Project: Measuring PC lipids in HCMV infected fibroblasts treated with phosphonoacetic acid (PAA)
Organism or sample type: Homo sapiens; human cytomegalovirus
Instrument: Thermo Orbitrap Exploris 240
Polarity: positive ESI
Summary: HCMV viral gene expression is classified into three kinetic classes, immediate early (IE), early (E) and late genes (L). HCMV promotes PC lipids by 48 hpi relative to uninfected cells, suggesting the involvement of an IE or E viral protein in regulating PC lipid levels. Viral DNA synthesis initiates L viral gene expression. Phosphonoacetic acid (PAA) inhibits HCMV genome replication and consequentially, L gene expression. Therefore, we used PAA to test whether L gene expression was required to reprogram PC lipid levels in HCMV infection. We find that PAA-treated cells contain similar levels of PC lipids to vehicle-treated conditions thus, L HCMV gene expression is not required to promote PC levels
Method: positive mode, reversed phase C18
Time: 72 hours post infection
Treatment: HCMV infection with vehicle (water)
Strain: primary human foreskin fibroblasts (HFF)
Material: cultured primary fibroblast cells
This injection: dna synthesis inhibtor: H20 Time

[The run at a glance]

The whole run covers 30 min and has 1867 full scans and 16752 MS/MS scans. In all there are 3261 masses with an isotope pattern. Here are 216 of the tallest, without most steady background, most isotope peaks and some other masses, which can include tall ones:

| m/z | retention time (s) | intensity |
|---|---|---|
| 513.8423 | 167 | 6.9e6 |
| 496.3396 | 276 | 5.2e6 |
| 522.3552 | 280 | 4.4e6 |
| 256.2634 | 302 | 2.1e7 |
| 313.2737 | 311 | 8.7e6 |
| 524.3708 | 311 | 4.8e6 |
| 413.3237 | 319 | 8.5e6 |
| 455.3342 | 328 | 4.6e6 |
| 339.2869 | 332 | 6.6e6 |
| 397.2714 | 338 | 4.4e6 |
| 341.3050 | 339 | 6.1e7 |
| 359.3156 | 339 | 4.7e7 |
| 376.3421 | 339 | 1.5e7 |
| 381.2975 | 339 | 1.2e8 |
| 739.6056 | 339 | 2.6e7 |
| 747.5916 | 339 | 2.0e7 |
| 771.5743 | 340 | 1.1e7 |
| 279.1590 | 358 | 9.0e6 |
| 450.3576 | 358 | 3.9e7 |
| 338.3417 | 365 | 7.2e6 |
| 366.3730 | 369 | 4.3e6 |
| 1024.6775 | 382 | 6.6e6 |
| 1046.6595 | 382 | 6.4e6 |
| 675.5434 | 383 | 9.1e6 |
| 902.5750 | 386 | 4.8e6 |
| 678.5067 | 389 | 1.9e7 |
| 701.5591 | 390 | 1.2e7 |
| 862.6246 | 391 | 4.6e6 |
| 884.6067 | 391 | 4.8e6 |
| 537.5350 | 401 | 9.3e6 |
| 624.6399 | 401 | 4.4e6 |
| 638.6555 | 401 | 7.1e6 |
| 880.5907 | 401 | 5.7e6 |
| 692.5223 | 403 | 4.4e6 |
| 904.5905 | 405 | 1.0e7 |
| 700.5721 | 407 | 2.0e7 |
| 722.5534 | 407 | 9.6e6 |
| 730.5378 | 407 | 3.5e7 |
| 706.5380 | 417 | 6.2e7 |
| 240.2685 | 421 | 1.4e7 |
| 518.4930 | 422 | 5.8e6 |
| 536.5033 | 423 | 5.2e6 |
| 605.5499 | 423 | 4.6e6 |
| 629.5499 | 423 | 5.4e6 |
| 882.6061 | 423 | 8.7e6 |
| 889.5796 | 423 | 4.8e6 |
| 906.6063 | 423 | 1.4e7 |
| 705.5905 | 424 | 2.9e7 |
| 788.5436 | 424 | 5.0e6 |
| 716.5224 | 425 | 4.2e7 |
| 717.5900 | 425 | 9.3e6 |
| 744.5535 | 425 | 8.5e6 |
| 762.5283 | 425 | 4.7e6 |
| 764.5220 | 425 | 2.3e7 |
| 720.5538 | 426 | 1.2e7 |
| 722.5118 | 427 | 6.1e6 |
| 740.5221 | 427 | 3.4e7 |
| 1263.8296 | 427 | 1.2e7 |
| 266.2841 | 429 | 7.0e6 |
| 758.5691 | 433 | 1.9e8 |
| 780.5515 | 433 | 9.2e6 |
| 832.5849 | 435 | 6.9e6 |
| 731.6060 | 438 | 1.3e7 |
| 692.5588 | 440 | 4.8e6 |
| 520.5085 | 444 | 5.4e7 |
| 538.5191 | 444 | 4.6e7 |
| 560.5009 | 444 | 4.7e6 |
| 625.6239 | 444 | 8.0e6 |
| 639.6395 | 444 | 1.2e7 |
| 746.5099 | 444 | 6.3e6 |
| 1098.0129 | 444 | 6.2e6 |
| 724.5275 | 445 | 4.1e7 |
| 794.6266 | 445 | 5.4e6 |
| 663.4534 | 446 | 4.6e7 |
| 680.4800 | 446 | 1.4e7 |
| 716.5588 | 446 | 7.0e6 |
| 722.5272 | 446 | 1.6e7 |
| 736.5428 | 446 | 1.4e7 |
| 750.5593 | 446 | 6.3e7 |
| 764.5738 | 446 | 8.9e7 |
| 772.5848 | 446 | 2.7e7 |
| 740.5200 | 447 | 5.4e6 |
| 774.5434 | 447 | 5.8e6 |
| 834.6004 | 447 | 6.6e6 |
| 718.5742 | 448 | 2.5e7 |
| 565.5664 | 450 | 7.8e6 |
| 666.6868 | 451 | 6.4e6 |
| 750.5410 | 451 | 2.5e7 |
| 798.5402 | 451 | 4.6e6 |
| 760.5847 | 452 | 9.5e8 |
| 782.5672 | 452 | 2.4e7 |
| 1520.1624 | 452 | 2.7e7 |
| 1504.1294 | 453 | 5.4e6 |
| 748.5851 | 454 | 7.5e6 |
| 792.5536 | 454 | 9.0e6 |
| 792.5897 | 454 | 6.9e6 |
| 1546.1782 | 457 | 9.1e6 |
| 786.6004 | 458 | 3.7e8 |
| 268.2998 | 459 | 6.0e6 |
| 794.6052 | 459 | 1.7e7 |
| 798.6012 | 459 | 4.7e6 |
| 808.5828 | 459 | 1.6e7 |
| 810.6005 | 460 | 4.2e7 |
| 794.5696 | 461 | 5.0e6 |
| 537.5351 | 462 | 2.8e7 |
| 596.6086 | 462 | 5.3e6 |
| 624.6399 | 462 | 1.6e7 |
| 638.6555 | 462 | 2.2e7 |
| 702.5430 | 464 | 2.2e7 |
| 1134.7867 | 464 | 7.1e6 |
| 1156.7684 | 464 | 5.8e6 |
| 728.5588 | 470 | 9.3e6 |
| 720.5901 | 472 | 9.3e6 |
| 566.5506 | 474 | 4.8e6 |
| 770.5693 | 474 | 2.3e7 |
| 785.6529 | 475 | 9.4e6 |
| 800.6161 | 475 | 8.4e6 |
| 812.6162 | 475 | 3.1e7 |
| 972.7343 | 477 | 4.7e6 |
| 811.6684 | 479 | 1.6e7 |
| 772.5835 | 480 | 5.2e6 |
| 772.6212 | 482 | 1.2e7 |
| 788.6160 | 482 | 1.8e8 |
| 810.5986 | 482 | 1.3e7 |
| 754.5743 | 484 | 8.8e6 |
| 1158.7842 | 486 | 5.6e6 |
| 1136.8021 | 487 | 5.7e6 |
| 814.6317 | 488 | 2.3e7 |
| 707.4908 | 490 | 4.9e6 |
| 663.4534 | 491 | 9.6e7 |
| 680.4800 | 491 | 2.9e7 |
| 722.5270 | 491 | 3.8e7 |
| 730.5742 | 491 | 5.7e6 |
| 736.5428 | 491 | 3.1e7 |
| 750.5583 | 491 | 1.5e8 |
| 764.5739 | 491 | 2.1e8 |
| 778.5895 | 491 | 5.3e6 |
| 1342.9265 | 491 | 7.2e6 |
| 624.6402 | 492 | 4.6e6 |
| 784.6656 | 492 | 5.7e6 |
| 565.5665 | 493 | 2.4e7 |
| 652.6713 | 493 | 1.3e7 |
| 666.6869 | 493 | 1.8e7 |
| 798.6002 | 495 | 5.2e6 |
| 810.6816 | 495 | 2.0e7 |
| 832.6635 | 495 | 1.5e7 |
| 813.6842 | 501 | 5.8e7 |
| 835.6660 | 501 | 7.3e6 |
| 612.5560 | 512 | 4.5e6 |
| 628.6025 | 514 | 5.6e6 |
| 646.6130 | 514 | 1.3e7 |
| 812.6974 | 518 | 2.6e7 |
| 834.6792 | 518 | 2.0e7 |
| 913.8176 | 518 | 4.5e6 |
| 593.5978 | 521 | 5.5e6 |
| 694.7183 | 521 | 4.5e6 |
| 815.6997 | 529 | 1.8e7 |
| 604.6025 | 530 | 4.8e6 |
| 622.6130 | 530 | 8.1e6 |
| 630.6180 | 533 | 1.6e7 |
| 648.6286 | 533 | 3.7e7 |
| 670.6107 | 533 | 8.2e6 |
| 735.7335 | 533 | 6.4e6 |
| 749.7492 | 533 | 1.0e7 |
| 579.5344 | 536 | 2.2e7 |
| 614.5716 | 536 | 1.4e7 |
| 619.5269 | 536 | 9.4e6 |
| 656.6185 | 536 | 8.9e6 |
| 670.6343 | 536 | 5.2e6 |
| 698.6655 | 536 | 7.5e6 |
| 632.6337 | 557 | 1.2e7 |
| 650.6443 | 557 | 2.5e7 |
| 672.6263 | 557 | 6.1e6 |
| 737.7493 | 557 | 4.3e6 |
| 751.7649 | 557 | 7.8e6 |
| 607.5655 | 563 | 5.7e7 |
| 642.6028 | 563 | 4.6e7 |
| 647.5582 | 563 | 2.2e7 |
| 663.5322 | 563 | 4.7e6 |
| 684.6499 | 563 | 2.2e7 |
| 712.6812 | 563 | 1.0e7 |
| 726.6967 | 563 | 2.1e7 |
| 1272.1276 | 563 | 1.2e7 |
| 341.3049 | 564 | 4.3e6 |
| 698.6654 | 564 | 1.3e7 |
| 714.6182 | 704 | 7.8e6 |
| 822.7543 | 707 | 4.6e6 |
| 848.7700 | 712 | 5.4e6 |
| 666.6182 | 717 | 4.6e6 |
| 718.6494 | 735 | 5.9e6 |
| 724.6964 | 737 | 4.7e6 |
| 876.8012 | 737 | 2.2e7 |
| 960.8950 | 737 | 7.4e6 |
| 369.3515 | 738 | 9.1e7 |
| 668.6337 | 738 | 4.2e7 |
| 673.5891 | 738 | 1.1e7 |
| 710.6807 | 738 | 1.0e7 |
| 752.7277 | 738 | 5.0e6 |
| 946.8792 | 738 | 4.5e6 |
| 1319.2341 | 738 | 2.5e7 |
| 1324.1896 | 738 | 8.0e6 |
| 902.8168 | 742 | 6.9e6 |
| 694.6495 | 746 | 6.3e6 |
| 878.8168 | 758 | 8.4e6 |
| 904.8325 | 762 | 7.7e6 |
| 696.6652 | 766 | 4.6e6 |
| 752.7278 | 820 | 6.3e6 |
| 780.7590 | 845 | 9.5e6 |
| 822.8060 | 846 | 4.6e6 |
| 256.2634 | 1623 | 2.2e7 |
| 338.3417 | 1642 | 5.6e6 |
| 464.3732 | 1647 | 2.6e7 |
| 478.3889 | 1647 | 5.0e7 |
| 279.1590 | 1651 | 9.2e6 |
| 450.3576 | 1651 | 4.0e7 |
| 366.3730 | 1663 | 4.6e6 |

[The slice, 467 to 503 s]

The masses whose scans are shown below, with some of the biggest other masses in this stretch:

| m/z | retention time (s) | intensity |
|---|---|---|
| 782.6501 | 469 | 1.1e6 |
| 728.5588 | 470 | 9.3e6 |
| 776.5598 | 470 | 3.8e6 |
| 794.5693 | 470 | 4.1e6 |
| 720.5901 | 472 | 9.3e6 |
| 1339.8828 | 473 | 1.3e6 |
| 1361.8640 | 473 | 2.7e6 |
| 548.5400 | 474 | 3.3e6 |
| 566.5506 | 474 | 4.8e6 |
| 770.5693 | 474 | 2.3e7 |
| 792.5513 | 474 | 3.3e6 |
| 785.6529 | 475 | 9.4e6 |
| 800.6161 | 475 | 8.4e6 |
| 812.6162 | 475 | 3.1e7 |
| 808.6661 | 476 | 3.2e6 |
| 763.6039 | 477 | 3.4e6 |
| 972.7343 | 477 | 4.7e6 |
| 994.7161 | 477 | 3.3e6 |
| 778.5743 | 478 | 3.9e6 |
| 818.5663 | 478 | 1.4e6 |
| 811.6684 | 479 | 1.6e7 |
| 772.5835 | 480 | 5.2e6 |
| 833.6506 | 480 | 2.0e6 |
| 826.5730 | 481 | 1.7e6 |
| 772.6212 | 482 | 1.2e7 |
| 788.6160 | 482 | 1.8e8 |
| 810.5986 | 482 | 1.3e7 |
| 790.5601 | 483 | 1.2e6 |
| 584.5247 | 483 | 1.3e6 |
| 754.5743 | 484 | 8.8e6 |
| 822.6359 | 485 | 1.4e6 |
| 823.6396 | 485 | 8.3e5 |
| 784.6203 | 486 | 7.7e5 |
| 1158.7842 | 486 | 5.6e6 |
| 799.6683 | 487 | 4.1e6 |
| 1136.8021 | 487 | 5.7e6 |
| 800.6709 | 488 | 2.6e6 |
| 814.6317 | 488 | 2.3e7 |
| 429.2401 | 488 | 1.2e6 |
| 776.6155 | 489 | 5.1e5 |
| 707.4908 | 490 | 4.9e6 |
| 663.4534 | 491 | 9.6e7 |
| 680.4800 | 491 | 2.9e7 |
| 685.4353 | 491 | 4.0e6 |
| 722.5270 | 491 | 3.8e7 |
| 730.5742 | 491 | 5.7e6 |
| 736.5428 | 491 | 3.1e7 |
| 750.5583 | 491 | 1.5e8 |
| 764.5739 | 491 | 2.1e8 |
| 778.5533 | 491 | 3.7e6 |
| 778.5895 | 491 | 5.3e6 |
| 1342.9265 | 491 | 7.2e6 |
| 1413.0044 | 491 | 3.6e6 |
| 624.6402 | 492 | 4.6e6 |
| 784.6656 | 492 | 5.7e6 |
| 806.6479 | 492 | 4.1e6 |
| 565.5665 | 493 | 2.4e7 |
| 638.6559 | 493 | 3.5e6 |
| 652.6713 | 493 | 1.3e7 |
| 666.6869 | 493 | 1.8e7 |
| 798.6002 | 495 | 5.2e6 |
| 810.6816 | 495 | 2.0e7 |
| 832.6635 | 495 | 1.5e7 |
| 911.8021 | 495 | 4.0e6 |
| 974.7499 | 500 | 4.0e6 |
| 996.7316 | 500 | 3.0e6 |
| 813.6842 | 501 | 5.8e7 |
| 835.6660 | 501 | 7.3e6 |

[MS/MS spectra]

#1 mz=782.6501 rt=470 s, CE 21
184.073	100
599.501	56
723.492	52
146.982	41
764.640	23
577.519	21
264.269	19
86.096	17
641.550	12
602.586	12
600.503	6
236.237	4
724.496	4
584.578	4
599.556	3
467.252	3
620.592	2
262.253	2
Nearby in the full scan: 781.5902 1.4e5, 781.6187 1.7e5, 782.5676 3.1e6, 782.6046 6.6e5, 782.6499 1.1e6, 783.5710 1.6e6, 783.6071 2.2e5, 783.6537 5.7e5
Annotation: No confident formula. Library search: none. The spectrum may be mixed.

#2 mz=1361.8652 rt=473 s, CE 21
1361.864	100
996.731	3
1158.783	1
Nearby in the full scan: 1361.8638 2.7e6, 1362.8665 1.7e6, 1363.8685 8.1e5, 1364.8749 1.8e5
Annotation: Neutral losses: C8H13NO5 to 1158.783. C68H126N2NaO23+; most likely C68H126N2O23 as [M+Na]+. No structure assigned.
Structure candidates for C68H126N2O23 [M+Na]+, most likely first:
- iGb4Cer d18:1/24:0, CCCCCCCCCCCCCC=CC(O)C(COC1OC(CO)C(OC2OC(CO)C(O)C(OC3OC(CO)C(O)C(OC4OC(CO)C(O)C(O)C4NC(C)=O)C3O)C2O)C(O)C1O)NC(=O)CCCCCCCCCCCCCCCCCCCCCCC, p=5%
- Gb4Cer d18:1/24:0, CCCCCCCCCCCCCC=CC(O)C(COC1OC(CO)C(OC2OC(CO)C(OC3OC(CO)C(O)C(OC4OC(CO)C(O)C(O)C4NC(C)=O)C3O)C(O)C2O)C(O)C1O)NC(=O)CCCCCCCCCCCCCCCCCCCCCCC, p=5%
- none of these, p=90%

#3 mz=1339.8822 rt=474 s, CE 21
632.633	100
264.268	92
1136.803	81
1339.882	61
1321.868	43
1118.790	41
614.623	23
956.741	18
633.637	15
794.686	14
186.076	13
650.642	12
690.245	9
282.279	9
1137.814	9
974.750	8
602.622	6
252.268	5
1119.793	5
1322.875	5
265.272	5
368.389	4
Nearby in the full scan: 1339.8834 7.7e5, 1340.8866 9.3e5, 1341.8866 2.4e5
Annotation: Appears at about the same time as scan 2, and together they fit one molecule, C68H126N2O23, as [M+Na]+ there and [M+H]+ here. The ion is then C68H127N2O23+.

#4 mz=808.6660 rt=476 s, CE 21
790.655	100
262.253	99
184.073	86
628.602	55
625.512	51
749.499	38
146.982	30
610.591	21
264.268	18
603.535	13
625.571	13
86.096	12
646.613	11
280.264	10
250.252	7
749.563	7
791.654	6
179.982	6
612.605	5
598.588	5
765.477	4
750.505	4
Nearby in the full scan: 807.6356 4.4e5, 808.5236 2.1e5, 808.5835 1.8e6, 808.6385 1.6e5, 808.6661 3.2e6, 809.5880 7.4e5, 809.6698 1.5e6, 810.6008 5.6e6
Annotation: Neutral losses: H2O to 790.655, C6H10O5 to 646.613, C6H12O6 to 628.602. No confident formula. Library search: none.

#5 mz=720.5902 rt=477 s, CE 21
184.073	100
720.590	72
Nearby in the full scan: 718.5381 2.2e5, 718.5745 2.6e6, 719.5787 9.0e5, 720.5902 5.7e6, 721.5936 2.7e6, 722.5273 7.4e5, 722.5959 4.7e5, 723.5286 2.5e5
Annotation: Lipid PC O-32:0 (C40H82NO7P, [M+H]+); chains and positions are not fixed.

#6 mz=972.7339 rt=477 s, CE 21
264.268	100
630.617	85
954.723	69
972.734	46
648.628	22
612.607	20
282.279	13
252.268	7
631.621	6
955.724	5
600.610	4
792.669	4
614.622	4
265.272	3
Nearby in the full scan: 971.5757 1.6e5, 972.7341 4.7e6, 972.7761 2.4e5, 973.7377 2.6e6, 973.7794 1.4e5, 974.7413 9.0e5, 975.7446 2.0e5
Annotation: Peaks explained: 954.723 C54H100NO12+, 648.628 C42H82NO3+, 630.617 C42H80NO2+, 612.607 C42H78NO+, 282.279 C18H36NO+, 264.268 C18H34N+. C54H102NO13+; most likely C54H101NO13 as [M+H]+. No structure assigned.

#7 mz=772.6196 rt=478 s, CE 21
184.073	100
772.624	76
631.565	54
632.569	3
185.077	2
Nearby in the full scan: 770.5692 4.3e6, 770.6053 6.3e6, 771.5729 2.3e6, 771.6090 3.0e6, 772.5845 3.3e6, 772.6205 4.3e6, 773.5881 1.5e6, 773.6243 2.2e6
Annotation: Assigned ions: 631.565 C41H75O4+, 184.073 C5H15NO4P+. ether phosphatidylcholine; PC O-36:2; C44H86NO7P; [M+H]+. Sum composition; the individual chains are not resolved.

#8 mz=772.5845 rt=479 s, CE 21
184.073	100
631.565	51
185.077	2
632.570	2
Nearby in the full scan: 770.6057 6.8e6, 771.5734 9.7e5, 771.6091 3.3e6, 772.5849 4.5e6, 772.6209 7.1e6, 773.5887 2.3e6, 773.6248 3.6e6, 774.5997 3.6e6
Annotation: The ion is C43H83NO8P+.

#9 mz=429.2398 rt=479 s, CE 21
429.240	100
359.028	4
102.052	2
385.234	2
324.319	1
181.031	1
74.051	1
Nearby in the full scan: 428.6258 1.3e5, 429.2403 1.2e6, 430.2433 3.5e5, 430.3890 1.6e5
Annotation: Likely siloxane background ion. This scan alone may not settle the call.

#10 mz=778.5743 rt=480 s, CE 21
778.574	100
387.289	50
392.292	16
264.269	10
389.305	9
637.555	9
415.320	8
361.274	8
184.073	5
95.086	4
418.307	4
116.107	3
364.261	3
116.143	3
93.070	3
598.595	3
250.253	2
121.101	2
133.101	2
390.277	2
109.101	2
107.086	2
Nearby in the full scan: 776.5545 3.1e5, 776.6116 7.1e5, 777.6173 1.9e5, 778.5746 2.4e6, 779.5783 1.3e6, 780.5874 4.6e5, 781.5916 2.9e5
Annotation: The ion is C45H81NO7P+.

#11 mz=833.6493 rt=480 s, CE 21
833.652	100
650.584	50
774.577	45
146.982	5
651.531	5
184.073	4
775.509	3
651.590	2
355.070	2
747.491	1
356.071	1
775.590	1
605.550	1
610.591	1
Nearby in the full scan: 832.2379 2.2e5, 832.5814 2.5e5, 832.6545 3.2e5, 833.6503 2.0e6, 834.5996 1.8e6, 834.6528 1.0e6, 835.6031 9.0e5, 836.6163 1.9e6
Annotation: Fragment formulas: 774.577 C44H82NNaO6P+, 146.982 C2H5NaO4P+. Lipid SM 42:3;O2 (C47H91N2O6P, [M+Na]+); chains and positions are not fixed.

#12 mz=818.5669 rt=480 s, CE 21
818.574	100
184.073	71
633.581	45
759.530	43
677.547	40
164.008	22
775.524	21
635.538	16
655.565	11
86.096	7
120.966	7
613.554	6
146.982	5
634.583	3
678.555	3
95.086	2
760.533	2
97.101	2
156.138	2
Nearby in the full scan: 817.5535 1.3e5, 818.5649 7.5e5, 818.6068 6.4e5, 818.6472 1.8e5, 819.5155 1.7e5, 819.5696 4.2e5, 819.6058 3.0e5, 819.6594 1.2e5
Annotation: Neutral losses: C2H8NO4P to 677.547. No confident formula. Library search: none. The spectrum may be mixed.

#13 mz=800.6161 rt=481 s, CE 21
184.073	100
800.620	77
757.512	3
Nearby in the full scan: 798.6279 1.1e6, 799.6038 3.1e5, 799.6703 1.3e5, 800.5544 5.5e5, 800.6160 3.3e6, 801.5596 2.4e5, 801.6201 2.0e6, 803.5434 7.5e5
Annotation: The ion is C45H87NO8P+.

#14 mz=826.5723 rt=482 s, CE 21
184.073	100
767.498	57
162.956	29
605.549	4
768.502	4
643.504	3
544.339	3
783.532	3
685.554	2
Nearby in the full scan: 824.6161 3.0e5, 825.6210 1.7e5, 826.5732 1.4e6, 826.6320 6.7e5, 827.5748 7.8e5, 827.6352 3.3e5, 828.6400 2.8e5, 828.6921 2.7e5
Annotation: Lipid PC 36:1 (C44H86NO8P, [M+K]+); chains and positions are not fixed. This ion alone may not settle the call.

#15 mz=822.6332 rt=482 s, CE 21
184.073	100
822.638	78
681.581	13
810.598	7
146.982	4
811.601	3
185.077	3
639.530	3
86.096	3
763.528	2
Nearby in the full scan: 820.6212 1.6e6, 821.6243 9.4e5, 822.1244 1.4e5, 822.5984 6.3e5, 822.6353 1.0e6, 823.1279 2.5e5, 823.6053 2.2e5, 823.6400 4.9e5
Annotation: Lipid PC O-40:5 (C48H88NO7P, [M+H]+); chains and positions are not fixed.

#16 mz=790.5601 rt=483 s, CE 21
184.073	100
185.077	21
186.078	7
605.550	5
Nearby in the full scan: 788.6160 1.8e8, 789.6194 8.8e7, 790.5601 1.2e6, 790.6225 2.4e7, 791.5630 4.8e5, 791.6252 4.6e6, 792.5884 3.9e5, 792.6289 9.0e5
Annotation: C42H81NO10P+; most likely C42H80NO10P as [M+H]+. No structure assigned.

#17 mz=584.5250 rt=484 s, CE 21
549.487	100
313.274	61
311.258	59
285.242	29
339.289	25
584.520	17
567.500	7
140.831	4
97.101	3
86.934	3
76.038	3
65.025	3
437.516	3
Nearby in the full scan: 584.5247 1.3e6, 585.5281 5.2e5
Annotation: Peaks explained: 549.487 C35H65O4+, 313.274 C19H37O3+, 311.258 C19H35O3+. Fragments are those of a diacylglycerol. Mass fits DG 32:1, C35H66O5, as [M+NH4]+.

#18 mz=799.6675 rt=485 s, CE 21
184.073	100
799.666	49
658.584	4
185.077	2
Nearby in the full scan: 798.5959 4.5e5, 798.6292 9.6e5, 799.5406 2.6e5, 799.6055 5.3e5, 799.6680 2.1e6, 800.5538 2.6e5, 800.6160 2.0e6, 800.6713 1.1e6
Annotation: Fragments are those of a sphingomyelin. Mass fits SM 41:2;O2, C46H91N2O6P, as [M+H]+.

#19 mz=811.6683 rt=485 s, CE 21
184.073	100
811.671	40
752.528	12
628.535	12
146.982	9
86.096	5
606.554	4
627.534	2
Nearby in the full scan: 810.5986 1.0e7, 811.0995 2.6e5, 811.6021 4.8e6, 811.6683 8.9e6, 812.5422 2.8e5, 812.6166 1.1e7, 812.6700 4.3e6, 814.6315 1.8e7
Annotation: Elutes with scan 11, and the two masses fit one molecule, C47H91N2O6P, as [M+Na]+ there and [M+H]+ here. Lipid SM 42:3;O2 (C47H91N2O6P, [M+H]+); chains and positions are not fixed.

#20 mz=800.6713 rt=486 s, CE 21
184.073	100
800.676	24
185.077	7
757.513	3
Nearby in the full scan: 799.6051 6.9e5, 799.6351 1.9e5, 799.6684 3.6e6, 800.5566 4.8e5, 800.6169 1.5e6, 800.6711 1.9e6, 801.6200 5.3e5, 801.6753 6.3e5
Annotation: Lipid SM 41:2;O2 (C46H91N2O6P, [M+H]+); chains and positions are not fixed. What was isolated is the M+1 isotope of that ion. The spectrum may be mixed.

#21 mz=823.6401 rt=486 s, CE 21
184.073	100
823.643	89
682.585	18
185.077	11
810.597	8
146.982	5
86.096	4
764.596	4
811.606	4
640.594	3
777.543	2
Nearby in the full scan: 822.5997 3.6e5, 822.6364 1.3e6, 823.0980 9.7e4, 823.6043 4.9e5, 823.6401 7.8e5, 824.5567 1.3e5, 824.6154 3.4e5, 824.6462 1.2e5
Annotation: Lipid PC O-40:5 (C48H88NO7P, [M+H]+); chains and positions are not fixed. What was isolated is the M+1 isotope of that ion.

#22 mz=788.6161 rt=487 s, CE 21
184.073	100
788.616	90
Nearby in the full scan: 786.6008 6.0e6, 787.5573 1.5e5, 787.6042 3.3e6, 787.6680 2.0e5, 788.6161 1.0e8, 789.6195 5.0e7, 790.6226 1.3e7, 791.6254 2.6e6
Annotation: Elutes with scan 14, and the two masses fit one molecule, C44H86NO8P, as [M+K]+ there and [M+H]+ here. That would make the ion C44H87NO8P+.

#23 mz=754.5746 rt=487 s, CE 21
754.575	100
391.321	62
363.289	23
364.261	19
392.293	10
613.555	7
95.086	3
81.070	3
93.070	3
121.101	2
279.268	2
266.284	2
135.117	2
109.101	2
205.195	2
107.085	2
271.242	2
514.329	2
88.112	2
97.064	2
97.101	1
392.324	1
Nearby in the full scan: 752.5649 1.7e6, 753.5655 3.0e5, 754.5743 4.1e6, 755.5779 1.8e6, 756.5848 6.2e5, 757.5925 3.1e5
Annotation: Fragment formulas: 391.321 C25H43O3+, 363.289 C23H39O3+. Lipid PE O-38:4 (C43H80NO7P, [M+H]+); chains and positions are not fixed.

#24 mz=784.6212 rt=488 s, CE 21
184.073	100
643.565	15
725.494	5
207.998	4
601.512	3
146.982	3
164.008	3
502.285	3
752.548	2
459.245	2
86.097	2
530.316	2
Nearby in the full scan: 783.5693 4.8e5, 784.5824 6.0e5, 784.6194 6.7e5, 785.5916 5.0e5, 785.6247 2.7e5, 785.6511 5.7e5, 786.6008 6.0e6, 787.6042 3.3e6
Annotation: Ion formula probably C45H87NO7P+. This ion alone may not settle the call.

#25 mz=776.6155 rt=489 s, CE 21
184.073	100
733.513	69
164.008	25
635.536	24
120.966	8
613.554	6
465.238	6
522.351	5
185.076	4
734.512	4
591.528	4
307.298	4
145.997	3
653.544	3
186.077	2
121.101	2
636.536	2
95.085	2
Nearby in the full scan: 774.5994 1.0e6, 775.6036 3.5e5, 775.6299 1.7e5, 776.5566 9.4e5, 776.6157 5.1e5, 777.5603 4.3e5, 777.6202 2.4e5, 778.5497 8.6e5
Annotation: Lipid PC 35:0 (C43H86NO8P, [M+H]+); chains and positions are not fixed. This scan alone may not settle the call. The spectrum may be mixed.

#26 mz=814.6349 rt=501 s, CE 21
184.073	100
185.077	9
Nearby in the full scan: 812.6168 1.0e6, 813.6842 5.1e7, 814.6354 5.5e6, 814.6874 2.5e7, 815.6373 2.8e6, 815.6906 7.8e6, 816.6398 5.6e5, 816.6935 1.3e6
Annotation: C46H89NO8P+; most likely C46H88NO8P as [M+H]+. No structure assigned.

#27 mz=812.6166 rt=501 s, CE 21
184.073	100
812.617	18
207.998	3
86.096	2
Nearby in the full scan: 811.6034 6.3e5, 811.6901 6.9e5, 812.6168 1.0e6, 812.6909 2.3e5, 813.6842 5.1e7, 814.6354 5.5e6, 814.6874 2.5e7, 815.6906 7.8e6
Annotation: PC 38:3, C46H86NO8P, [M+H]+; phosphatidylcholine by its class-specific fragments.

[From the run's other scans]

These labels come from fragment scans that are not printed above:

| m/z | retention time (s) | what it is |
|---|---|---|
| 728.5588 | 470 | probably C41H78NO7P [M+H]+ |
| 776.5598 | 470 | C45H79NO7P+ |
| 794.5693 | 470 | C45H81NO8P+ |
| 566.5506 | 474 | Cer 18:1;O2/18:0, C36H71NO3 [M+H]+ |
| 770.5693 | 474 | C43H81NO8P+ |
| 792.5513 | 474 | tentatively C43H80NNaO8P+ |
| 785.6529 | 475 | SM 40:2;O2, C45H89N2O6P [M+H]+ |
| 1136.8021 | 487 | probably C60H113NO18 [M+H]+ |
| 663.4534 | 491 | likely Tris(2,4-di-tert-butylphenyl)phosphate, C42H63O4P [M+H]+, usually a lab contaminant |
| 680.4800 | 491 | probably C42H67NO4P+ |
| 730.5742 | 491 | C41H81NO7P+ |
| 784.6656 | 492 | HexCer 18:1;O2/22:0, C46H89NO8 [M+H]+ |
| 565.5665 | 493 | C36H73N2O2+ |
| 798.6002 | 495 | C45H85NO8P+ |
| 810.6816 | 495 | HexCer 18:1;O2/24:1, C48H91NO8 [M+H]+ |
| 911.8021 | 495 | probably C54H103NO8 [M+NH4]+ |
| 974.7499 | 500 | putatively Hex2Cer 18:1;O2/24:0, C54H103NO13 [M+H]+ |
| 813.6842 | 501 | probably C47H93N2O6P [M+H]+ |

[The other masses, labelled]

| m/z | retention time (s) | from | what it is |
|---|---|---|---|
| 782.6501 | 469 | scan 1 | unknown |
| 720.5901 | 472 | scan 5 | PC O-32:0, C40H82NO7P [M+H]+ |
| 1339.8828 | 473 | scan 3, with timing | probably [M+H]+ of the molecule that gives 1361.8640 (C68H126N2O23) |
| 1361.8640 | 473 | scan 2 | probably C68H126N2O23 [M+Na]+ |
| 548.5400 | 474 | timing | probably [M+H-H2O]+ of the molecule that gives 566.5506 (Cer 18:1;O2/18:0) |
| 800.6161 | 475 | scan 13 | C45H87NO8P+ |
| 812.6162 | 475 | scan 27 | PC 38:3, C46H86NO8P [M+H]+ |
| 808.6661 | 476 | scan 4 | unknown |
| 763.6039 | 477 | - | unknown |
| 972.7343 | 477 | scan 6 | probably C54H101NO13 [M+H]+ |
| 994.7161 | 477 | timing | probably [M+Na]+ of the molecule that gives 972.7343 (C54H101NO13) |
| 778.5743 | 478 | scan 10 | C45H81NO7P+ |
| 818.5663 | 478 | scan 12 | unknown |
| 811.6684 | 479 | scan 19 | SM 42:3;O2, C47H91N2O6P [M+H]+ |
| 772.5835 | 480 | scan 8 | C43H83NO8P+ |
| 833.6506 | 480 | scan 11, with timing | probably [M+Na]+ of the molecule that gives 811.6684 (SM 42:3;O2) |
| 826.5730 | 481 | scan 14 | likely PC 36:1, C44H86NO8P [M+K]+ |
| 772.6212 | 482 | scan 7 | PC O-36:2, C44H86NO7P [M+H]+ |
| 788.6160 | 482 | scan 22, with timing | probably [M+H]+ of the molecule that gives 826.5730 (likely PC 36:1) |
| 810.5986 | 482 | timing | probably [M+Na]+ of the molecule that gives 826.5730 (likely PC 36:1) |
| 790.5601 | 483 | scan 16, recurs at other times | probably C42H80NO10P [M+H]+ (perhaps background, or a peak's tail) |
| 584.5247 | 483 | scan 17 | DG 32:1, C35H66O5 [M+NH4]+ |
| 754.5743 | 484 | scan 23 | PE O-38:4, C43H80NO7P [M+H]+ |
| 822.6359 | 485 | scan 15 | PC O-40:5, C48H88NO7P [M+H]+ |
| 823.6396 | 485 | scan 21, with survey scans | probably an isotope peak of 822.6359 |
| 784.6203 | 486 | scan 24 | tentatively C45H87NO7P+ |
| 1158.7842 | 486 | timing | probably [M+Na]+ of the molecule that gives 1136.8021 (C60H113NO18) |
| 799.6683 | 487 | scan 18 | SM 41:2;O2, C46H91N2O6P [M+H]+ |
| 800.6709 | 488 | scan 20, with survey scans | probably an isotope peak of 799.6683 |
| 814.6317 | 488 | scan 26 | probably C46H88NO8P [M+H]+ |
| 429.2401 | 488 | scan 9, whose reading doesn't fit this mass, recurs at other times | unknown (perhaps background, or a peak's tail) |
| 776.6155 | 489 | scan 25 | likely PC 35:0, C43H86NO8P [M+H]+ (the spectrum may be mixed) |
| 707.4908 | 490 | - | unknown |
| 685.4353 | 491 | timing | probably [M+Na]+ of the molecule that gives 663.4534 (likely Tris(2,4-di-tert-butylphenyl)phosphate), usually a lab contaminant |
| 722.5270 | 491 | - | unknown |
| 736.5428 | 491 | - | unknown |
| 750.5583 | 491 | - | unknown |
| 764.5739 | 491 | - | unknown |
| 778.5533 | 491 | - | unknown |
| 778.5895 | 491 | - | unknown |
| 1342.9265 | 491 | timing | probably [2M+NH4]+ of the molecule that gives 663.4534 (likely Tris(2,4-di-tert-butylphenyl)phosphate), usually a lab contaminant |
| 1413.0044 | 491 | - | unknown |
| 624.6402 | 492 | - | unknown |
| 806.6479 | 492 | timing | probably [M+Na]+ of the molecule that gives 784.6656 (HexCer 18:1;O2/22:0) |
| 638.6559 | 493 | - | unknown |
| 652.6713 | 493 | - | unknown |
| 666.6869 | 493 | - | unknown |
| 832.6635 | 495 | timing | probably [M+Na]+ of the molecule that gives 810.6816 (HexCer 18:1;O2/24:1) |
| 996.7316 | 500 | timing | probably [M+Na]+ of the molecule that gives 974.7499 (putatively Hex2Cer 18:1;O2/24:0) |
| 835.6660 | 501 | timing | probably [M+Na]+ of the molecule that gives 813.6842 (C47H93N2O6P) |

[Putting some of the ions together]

- At 473 s, 2 masses probably come from one molecule, C68H126N2O23: 1361.8640 [M+Na]+ and 1339.8828 [M+H]+.
- At 474 s, 2 masses probably come from one molecule, Cer 18:1;O2/18:0 (C36H71NO3): 566.5506 [M+H]+ and 548.5400 [M+H-H2O]+.
- At 477 s, 2 masses probably come from one molecule, C54H101NO13: 972.7343 [M+H]+ and 994.7161 [M+Na]+.
- At 479 s, 2 masses probably come from one molecule, SM 42:3;O2 (C47H91N2O6P): 811.6684 [M+H]+ and 833.6506 [M+Na]+.
- At 481 s, 3 masses probably come from one molecule, likely PC 36:1 (C44H86NO8P): 826.5730 [M+K]+, 788.6160 [M+H]+ and 810.5986 [M+Na]+.
- At 487 s, 2 masses probably come from one molecule, C60H113NO18: 1136.8021 [M+H]+ and 1158.7842 [M+Na]+.
- At 491 s, 3 masses probably come from one molecule, likely Tris(2,4-di-tert-butylphenyl)phosphate (C42H63O4P), usually a lab contaminant: 663.4534 [M+H]+, 685.4353 [M+Na]+ and 1342.9265 [2M+NH4]+.
- At 492 s, 2 masses probably come from one molecule, HexCer 18:1;O2/22:0 (C46H89NO8): 784.6656 [M+H]+ and 806.6479 [M+Na]+.
- At 495 s, 2 masses probably come from one molecule, HexCer 18:1;O2/24:1 (C48H91NO8): 810.6816 [M+H]+ and 832.6635 [M+Na]+.
- At 500 s, 2 masses probably come from one molecule, putatively Hex2Cer 18:1;O2/24:0 (C54H103NO13): 974.7499 [M+H]+ and 996.7316 [M+Na]+.
- At 501 s, 2 masses probably come from one molecule, C47H93N2O6P: 813.6842 [M+H]+ and 835.6660 [M+Na]+.